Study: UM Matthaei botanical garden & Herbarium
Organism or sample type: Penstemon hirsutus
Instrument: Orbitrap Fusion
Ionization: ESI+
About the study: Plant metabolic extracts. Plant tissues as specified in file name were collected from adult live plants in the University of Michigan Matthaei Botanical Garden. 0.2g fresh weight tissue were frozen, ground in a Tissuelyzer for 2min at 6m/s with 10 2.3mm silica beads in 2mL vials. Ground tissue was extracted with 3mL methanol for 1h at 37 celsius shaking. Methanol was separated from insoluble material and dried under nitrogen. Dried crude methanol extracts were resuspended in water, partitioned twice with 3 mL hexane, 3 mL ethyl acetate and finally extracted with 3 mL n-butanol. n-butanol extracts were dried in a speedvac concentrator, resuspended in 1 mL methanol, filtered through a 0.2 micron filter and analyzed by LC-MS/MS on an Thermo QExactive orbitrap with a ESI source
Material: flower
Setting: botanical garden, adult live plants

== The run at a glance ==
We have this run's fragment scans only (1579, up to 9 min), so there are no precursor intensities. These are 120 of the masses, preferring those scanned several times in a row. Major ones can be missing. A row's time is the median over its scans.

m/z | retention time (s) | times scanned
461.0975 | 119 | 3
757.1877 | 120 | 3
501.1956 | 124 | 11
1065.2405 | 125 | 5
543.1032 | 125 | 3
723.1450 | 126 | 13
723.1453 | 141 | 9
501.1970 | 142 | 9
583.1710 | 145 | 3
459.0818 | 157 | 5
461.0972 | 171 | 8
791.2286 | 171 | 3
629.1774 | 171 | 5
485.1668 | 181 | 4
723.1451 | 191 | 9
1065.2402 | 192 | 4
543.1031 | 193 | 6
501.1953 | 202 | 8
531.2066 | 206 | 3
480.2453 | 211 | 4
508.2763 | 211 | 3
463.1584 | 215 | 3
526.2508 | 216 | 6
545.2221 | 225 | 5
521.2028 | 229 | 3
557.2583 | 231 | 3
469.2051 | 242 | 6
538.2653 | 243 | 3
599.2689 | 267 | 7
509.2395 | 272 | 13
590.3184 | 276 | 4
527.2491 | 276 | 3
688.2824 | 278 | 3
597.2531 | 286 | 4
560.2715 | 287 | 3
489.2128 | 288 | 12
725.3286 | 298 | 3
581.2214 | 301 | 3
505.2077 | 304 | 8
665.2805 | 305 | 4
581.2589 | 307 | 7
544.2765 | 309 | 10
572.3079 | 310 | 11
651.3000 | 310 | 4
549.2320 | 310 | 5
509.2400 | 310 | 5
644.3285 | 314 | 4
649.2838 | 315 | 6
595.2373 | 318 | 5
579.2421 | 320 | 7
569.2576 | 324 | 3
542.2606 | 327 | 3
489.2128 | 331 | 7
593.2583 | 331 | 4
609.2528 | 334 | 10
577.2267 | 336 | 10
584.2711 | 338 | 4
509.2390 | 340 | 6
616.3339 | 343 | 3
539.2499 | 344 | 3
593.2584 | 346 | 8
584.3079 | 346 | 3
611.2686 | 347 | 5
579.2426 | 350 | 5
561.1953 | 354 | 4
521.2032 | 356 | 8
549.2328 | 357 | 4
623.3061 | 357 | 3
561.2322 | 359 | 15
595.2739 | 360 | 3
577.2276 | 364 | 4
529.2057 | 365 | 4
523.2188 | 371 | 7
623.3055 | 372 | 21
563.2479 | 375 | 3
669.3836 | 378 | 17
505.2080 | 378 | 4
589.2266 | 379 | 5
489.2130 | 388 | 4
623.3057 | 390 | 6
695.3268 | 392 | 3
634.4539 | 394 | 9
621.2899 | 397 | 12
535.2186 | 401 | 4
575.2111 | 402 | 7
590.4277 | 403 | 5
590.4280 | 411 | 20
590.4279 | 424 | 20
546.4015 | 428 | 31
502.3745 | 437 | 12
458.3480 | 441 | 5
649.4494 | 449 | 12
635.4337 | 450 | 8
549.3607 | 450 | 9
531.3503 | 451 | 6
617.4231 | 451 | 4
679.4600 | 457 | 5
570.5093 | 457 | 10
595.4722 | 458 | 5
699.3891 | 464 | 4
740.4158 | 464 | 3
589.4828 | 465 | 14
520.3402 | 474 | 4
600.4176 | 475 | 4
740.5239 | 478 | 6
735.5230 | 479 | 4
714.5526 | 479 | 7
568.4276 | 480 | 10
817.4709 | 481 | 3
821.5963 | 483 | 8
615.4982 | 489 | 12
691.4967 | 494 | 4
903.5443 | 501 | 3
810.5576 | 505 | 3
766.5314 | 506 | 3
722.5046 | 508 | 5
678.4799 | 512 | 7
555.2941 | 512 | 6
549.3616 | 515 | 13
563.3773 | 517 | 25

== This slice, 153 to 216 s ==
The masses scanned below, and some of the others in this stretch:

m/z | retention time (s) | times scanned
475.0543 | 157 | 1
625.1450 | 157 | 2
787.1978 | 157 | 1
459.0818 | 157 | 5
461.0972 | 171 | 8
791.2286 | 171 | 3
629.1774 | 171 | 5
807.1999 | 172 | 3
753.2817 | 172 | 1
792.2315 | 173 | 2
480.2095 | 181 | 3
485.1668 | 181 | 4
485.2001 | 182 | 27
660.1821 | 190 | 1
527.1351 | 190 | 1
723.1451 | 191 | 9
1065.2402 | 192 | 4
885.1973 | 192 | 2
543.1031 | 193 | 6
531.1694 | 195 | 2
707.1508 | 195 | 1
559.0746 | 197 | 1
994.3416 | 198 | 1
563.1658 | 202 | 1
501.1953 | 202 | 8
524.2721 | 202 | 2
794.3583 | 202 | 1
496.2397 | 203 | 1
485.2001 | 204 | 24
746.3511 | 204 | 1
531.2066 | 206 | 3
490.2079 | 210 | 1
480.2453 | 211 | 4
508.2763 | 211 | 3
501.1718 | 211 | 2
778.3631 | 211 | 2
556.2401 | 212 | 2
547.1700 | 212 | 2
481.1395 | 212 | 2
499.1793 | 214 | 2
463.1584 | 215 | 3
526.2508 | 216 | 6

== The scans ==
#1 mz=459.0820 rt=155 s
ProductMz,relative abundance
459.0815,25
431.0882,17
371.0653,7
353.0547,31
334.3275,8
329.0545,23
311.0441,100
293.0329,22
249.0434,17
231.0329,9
Likely metal adduct ion.

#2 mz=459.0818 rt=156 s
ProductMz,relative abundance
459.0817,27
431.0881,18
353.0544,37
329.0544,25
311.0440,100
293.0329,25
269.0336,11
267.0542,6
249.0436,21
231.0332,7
Likely metal adduct ion.

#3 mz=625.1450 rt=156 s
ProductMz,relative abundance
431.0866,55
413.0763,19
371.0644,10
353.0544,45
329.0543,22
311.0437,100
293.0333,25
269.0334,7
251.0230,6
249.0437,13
Tentative formulas, best first: C24H35O15P2+ 0.31; C29H31NaO12P+ 0.15.

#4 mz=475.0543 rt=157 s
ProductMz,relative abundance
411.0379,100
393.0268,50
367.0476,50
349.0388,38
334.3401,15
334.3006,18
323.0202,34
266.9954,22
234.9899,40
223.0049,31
Precursor loses CH2O2 + H2O to 411.0379.

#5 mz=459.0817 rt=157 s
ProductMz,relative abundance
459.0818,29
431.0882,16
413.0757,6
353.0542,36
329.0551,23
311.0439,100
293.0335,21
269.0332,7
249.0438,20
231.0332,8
Likely metal adduct ion.

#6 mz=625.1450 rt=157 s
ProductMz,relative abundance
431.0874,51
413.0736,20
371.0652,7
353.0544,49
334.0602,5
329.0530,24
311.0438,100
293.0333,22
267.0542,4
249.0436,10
Tentative formulas, best first: C24H33O17S+ 0.21.

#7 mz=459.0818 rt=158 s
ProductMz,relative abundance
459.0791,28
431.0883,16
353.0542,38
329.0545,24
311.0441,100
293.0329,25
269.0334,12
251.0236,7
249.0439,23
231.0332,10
Likely metal adduct ion.

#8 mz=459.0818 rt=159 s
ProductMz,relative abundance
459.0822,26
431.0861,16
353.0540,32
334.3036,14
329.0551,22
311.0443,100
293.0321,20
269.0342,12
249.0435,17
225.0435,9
Likely metal adduct ion.

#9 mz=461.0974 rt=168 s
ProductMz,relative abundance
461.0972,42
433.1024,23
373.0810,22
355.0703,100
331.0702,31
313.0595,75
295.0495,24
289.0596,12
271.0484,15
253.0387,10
Likely metal adduct ion.

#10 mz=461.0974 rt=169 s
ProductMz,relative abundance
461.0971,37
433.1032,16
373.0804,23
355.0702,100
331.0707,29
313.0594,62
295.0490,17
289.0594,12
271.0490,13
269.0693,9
Likely metal adduct ion.

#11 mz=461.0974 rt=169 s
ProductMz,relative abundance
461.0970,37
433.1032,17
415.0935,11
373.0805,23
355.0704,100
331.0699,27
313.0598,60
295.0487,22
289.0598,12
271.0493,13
Likely metal adduct ion.

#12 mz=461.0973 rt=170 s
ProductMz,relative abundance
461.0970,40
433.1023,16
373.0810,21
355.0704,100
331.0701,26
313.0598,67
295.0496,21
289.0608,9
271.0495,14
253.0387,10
Likely metal adduct ion.

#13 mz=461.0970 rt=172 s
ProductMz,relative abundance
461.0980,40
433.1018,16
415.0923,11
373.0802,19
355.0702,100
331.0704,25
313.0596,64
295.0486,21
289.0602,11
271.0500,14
Likely metal adduct ion.

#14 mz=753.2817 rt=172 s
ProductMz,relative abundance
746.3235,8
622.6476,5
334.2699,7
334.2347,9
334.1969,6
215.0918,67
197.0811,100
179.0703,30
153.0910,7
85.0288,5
Ion formula C32H49O20+; adduct and structure open.
Peak assignments: 215.0918 C10H15O5+; 197.0811 C10H13O4+; 179.0703 C10H11O3+; 153.0910 C9H13O2+; 85.0288 C4H5O2+

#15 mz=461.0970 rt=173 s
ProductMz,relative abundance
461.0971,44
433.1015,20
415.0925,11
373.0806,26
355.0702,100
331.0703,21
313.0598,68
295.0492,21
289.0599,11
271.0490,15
Likely metal adduct ion.

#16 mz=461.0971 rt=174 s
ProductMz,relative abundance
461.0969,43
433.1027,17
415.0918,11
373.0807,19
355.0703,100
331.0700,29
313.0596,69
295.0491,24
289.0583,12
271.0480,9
Likely metal adduct ion.

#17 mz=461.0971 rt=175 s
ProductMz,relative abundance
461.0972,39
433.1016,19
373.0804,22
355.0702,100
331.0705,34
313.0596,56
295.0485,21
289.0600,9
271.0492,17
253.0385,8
Likely metal adduct ion.

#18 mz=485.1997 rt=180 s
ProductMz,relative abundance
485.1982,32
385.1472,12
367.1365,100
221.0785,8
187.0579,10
Ion C21H34NaO11+, likely [M+Na]+ of C21H34O11; structure open. Class: Prenol lipids.
Peak assignments: 485.1982 C21H34NaO11+ (precursor); 385.1472 C16H26NaO9+; 367.1365 C16H24NaO8+; 221.0785 C10H14NaO4+; 187.0579 C6H12NaO5+

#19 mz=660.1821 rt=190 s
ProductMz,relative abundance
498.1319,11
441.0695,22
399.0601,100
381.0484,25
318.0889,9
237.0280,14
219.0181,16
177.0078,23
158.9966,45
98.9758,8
Precursor loses C6H10O5 to 498.1319.

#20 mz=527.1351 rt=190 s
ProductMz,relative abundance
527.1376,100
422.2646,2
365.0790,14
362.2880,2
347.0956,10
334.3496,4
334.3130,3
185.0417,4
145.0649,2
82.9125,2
Tentative composition C21H28NaO14+. A better scan would help confirm this.

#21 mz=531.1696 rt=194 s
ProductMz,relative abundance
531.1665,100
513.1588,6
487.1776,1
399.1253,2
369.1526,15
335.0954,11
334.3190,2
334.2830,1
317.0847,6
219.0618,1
Tentative composition C21H32NaO14+.
Peak assignments: 531.1665 C21H32NaO14+ (precursor); 513.1588 C21H30NaO13+ (loss of H2O); 487.1776 C20H32NaO12+ (loss of CO2); 399.1253 C16H24NaO10+; 369.1526 C16H26NaO8+; 335.0954 C11H20NaO10+; 317.0847 C11H18NaO9+

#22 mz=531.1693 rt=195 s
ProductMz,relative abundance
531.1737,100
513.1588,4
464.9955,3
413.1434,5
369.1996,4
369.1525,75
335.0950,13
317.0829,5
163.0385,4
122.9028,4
Tentative formulas, best first: C27H33O7P2+ 0.81. Under C27H33O7P2+: fragment formulas: 513.1588 C27H31O6P2+, 413.1434 C23H27O3P2+, 335.0950 C17H21O3P2+, 317.0829 C20H13O4+, 163.0385 C9H7O3+.

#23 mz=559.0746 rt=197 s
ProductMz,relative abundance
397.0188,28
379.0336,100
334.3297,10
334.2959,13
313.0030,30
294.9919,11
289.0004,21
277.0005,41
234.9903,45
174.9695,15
Tentative formulas, best first: C22H23O15S+ 0.60. If right, neutral C22H22O15S, [M+H]+. Under C22H23O15S+: fragment formulas: 379.0336 C13H15O11S+, 294.9919 C12H7O7S+, 289.0004 C10H9O8S+, 277.0005 C9H9O8S+, 234.9903 C7H7O7S+, 174.9695 C5H3O5S+.

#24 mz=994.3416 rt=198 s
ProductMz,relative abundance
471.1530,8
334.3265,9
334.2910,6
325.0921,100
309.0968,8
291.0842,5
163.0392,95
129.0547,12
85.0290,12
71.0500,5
Ion C42H60NO26+, likely [M+NH4]+ of C42H56O26; structure open.
Peak assignments: 325.0921 C15H17O8+; 309.0968 C15H17O7+; 163.0392 C9H7O3+; 129.0547 C6H9O3+; 85.0290 C4H5O2+; 71.0500 C4H7O+

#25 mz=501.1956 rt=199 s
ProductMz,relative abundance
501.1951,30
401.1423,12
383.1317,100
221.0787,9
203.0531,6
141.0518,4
[M+Na]+ of C21H34O12; a weak lead is Kanokoside B, CC(C)CC(=O)OC1OC=C(COC2OC(CO)C(O)C(O)C2O)C2CC(O)C(O)(CO)C12 or something close to it. Class: Prenol lipids.
Peak assignments: 501.1951 C21H34NaO12+ (precursor); 401.1423 C16H26NaO10+; 383.1317 C16H24NaO9+; 221.0787 C10H14NaO4+; 203.0531 C6H12NaO6+; 141.0518 C5H10NaO3+

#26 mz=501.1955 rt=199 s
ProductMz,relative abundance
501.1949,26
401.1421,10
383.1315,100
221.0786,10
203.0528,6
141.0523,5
[M+Na]+ of C21H34O12; a weak lead is Kanokoside B, CC(C)CC(=O)OC1OC=C(COC2OC(CO)C(O)C(O)C2O)C2CC(O)C(O)(CO)C12 or something close to it. Class: Prenol lipids.
Peak assignments: 501.1949 C21H34NaO12+ (precursor); 401.1421 C16H26NaO10+; 383.1315 C16H24NaO9+; 221.0786 C10H14NaO4+; 203.0528 C6H12NaO6+; 141.0523 C5H10NaO3+

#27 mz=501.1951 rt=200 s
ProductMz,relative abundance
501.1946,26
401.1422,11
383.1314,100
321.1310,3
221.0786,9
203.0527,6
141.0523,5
[M+Na]+ of C21H34O12; a weak lead is Kanokoside B, CC(C)CC(=O)OC1OC=C(COC2OC(CO)C(O)C(O)C2O)C2CC(O)C(O)(CO)C12 or something close to it.
Peak assignments: 501.1946 C21H34NaO12+ (precursor); 401.1422 C16H26NaO10+; 383.1314 C16H24NaO9+; 221.0786 C10H14NaO4+; 203.0527 C6H12NaO6+; 141.0523 C5H10NaO3+

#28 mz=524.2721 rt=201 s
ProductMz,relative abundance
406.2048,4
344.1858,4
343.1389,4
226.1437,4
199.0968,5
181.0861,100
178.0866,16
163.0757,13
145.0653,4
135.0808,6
Ion C23H42NO12+, likely [M+NH4]+ of C23H38O12; structure open. Class: Prenol lipids.
Peak assignments: 226.1437 C12H20NO3+; 199.0968 C10H15O4+; 181.0861 C10H13O3+; 178.0866 C10H12NO2+; 163.0757 C10H11O2+; 135.0808 C9H11O+

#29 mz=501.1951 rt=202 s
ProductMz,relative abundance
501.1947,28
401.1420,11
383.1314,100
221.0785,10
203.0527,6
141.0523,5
[M+Na]+ of C21H34O12; a weak lead is Kanokoside B, CC(C)CC(=O)OC1OC=C(COC2OC(CO)C(O)C(O)C2O)C2CC(O)C(O)(CO)C12 or something close to it. Class: Prenol lipids.
Peak assignments: 501.1947 C21H34NaO12+ (precursor); 401.1420 C16H26NaO10+; 383.1314 C16H24NaO9+; 221.0785 C10H14NaO4+; 203.0527 C6H12NaO6+; 141.0523 C5H10NaO3+

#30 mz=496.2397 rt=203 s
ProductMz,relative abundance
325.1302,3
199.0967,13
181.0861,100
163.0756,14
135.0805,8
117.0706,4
Appears at about the same time as scan 25, and the two masses fit one molecule, C21H34O12, as [M+Na]+ there and [M+NH4]+ here. So this ion is probably C21H38NO12+.
Peak assignments: 199.0967 C10H15O4+; 181.0861 C10H13O3+; 163.0756 C10H11O2+; 135.0805 C9H11O+; 117.0706 C9H9+
Possible structures for C21H34O12 [M+NH4]+ (probability): 7% CC(CO)CC(=O)OC1OC=C(COC2OC(CO)C(O)C(O)C2O)C2CC(O)C(CO)C12 (in silico); 3% CC(C)C(O)C(=O)OC1OC=C(COC2OC(CO)C(O)C(O)C2O)C2CC(O)C(CO)C12 (in silico); 90% other

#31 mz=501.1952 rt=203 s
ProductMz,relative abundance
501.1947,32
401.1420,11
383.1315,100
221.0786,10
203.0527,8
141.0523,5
[M+Na]+ of C21H34O12; a weak lead is Kanokoside B, CC(C)CC(=O)OC1OC=C(COC2OC(CO)C(O)C(O)C2O)C2CC(O)C(O)(CO)C12 or something close to it.
Peak assignments: 501.1947 C21H34NaO12+ (precursor); 401.1420 C16H26NaO10+; 383.1315 C16H24NaO9+; 221.0786 C10H14NaO4+; 203.0527 C6H12NaO6+; 141.0523 C5H10NaO3+

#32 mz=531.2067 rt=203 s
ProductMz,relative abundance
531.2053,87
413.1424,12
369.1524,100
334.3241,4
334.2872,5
Ion C22H36NaO13+, likely [M+Na]+ of C22H36O13; structure open. A better scan would help confirm this.
Peak assignments: 531.2053 C22H36NaO13+ (precursor); 413.1424 C17H26NaO10+; 369.1524 C16H26NaO8+

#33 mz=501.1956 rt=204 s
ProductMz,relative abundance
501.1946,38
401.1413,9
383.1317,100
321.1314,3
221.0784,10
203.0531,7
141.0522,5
[M+Na]+ of C21H34O12; a weak lead is Kanokoside B, CC(C)CC(=O)OC1OC=C(COC2OC(CO)C(O)C(O)C2O)C2CC(O)C(O)(CO)C12 or something close to it.
Peak assignments: 501.1946 C21H34NaO12+ (precursor); 401.1413 C16H26NaO10+; 383.1317 C16H24NaO9+; 221.0784 C10H14NaO4+; 203.0531 C6H12NaO6+; 141.0522 C5H10NaO3+

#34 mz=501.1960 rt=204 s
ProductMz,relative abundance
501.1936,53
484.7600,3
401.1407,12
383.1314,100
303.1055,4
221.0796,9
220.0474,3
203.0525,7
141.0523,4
[M+Na]+ of C21H34O12; a weak lead is Kanokoside B, CC(C)CC(=O)OC1OC=C(COC2OC(CO)C(O)C(O)C2O)C2CC(O)C(O)(CO)C12 or something close to it.
Peak assignments: 501.1936 C21H34NaO12+ (precursor); 401.1407 C16H26NaO10+; 383.1314 C16H24NaO9+; 303.1055 C11H20NaO8+; 221.0796 C10H14NaO4+; 203.0525 C6H12NaO6+

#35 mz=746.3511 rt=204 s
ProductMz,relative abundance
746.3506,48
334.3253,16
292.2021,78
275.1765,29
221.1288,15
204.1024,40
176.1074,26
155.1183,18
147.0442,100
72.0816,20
Ion C37H52N3O13+, likely [M+H]+ of C37H51N3O13; structure open.
Peak assignments: 746.3506 C37H52N3O13+ (precursor); 292.2021 C16H26N3O2+; 275.1765 C16H23N2O2+; 221.1288 C12H17N2O2+; 204.1024 C12H14NO2+; 176.1074 C11H14NO+; 155.1183 C8H15N2O+; 147.0442 C9H7O2+; 72.0816 C4H10N+

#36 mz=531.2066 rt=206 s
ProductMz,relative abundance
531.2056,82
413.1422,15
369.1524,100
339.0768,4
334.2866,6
Ion C22H36NaO13+, likely [M+Na]+ of C22H36O13; structure open. A better scan would help confirm this.
Peak assignments: 531.2056 C22H36NaO13+ (precursor); 413.1422 C17H26NaO10+; 369.1524 C16H26NaO8+

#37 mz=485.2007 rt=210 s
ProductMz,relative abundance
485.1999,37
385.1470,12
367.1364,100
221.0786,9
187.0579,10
Ion C21H34NaO11+, likely [M+Na]+ of C21H34O11; structure open. Class: Prenol lipids.
Peak assignments: 485.1999 C21H34NaO11+ (precursor); 385.1470 C16H26NaO9+; 367.1364 C16H24NaO8+; 221.0786 C10H14NaO4+; 187.0579 C6H12NaO5+

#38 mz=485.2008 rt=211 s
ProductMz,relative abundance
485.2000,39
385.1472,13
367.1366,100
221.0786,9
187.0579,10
Ion C21H34NaO11+, likely [M+Na]+ of C21H34O11; structure open.
Peak assignments: 485.2000 C21H34NaO11+ (precursor); 385.1472 C16H26NaO9+; 367.1366 C16H24NaO8+; 221.0786 C10H14NaO4+; 187.0579 C6H12NaO5+

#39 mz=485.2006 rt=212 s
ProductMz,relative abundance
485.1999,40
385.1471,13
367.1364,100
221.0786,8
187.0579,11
Ion C21H34NaO11+, likely [M+Na]+ of C21H34O11; structure open. Class: Prenol lipids.
Peak assignments: 485.1999 C21H34NaO11+ (precursor); 385.1471 C16H26NaO9+; 367.1364 C16H24NaO8+; 221.0786 C10H14NaO4+; 187.0579 C6H12NaO5+

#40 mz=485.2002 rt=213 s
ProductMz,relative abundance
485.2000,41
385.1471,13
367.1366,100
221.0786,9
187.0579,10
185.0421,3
Ion C21H34NaO11+, likely [M+Na]+ of C21H34O11; structure open. Class: Prenol lipids.
Peak assignments: 485.2000 C21H34NaO11+ (precursor); 385.1471 C16H26NaO9+; 367.1366 C16H24NaO8+; 221.0786 C10H14NaO4+; 187.0579 C6H12NaO5+

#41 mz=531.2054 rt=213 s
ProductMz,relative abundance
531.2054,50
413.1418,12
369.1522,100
Ion C22H36NaO13+, likely [M+Na]+ of C22H36O13; structure open. A better scan would help confirm this.
Peak assignments: 531.2054 C22H36NaO13+ (precursor); 413.1418 C17H26NaO10+; 369.1522 C16H26NaO8+
Possible structures for C22H36O13 [M+Na]+ (probability): 11% 6-O-Oleuropeoylsucrose, CC(C)(O)C1CC=C(C(=O)OCC2OC(OC3(CO)OC(CO)C(O)C3O)C(O)C(O)C2O)CC1; 89% other

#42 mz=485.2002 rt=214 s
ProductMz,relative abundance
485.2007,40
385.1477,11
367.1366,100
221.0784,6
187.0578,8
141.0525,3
Ion C21H34NaO11+, likely [M+Na]+ of C21H34O11; structure open. Class: Prenol lipids.
Peak assignments: 485.2007 C21H34NaO11+ (precursor); 385.1477 C16H26NaO9+; 367.1366 C16H24NaO8+; 221.0784 C10H14NaO4+; 187.0578 C6H12NaO5+

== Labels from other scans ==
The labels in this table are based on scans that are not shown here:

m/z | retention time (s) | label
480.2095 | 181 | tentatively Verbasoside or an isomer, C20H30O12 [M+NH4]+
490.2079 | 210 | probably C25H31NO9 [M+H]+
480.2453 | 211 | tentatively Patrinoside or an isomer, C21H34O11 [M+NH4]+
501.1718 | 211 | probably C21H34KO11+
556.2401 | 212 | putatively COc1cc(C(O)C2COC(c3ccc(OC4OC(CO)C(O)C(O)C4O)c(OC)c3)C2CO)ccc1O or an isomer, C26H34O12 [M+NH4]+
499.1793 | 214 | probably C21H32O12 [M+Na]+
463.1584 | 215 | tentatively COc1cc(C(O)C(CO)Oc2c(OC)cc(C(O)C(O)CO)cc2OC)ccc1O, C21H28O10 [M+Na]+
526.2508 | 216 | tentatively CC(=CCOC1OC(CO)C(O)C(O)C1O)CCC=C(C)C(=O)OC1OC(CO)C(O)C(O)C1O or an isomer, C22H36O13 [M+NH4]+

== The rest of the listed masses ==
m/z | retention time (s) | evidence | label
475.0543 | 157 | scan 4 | unknown
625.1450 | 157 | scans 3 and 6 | unknown
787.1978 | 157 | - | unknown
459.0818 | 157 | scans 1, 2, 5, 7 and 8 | probably a metal adduct ion
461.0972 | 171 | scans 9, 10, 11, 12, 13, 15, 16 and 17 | probably a metal adduct ion
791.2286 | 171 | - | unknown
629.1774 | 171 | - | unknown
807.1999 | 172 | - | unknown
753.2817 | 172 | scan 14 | C32H49O20+
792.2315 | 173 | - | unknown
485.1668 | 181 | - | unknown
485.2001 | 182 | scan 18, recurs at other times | probably C21H34O11 [M+Na]+ (perhaps background, or a peak's tail)
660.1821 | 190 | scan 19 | unknown
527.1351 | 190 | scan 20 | tentatively C21H28NaO14+
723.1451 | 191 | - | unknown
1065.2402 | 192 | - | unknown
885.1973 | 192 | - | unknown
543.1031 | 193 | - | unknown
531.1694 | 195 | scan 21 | tentatively C21H32NaO14+
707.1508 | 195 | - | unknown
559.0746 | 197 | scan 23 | unknown
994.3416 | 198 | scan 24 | probably C42H56O26 [M+NH4]+
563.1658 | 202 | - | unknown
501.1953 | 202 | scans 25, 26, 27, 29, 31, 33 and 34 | tentatively Kanokoside B or an isomer, C21H34O12 [M+Na]+
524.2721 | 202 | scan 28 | probably C23H38O12 [M+NH4]+
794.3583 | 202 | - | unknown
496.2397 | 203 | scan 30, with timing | probably [M+NH4]+ of the molecule that gives 501.1953 (tentatively Kanokoside B or an isomer)
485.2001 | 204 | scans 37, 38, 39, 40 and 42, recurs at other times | probably C21H34O11 [M+Na]+ (perhaps background, or a peak's tail)
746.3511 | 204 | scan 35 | probably C37H51N3O13 [M+H]+
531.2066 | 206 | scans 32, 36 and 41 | probably C22H36O13 [M+Na]+
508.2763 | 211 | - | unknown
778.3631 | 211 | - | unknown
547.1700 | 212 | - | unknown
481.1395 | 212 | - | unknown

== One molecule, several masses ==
- At 202 s, 2 masses probably come from one molecule, tentatively Kanokoside B or an isomer (C21H34O12): 501.1953 [M+Na]+ and 496.2397 [M+NH4]+.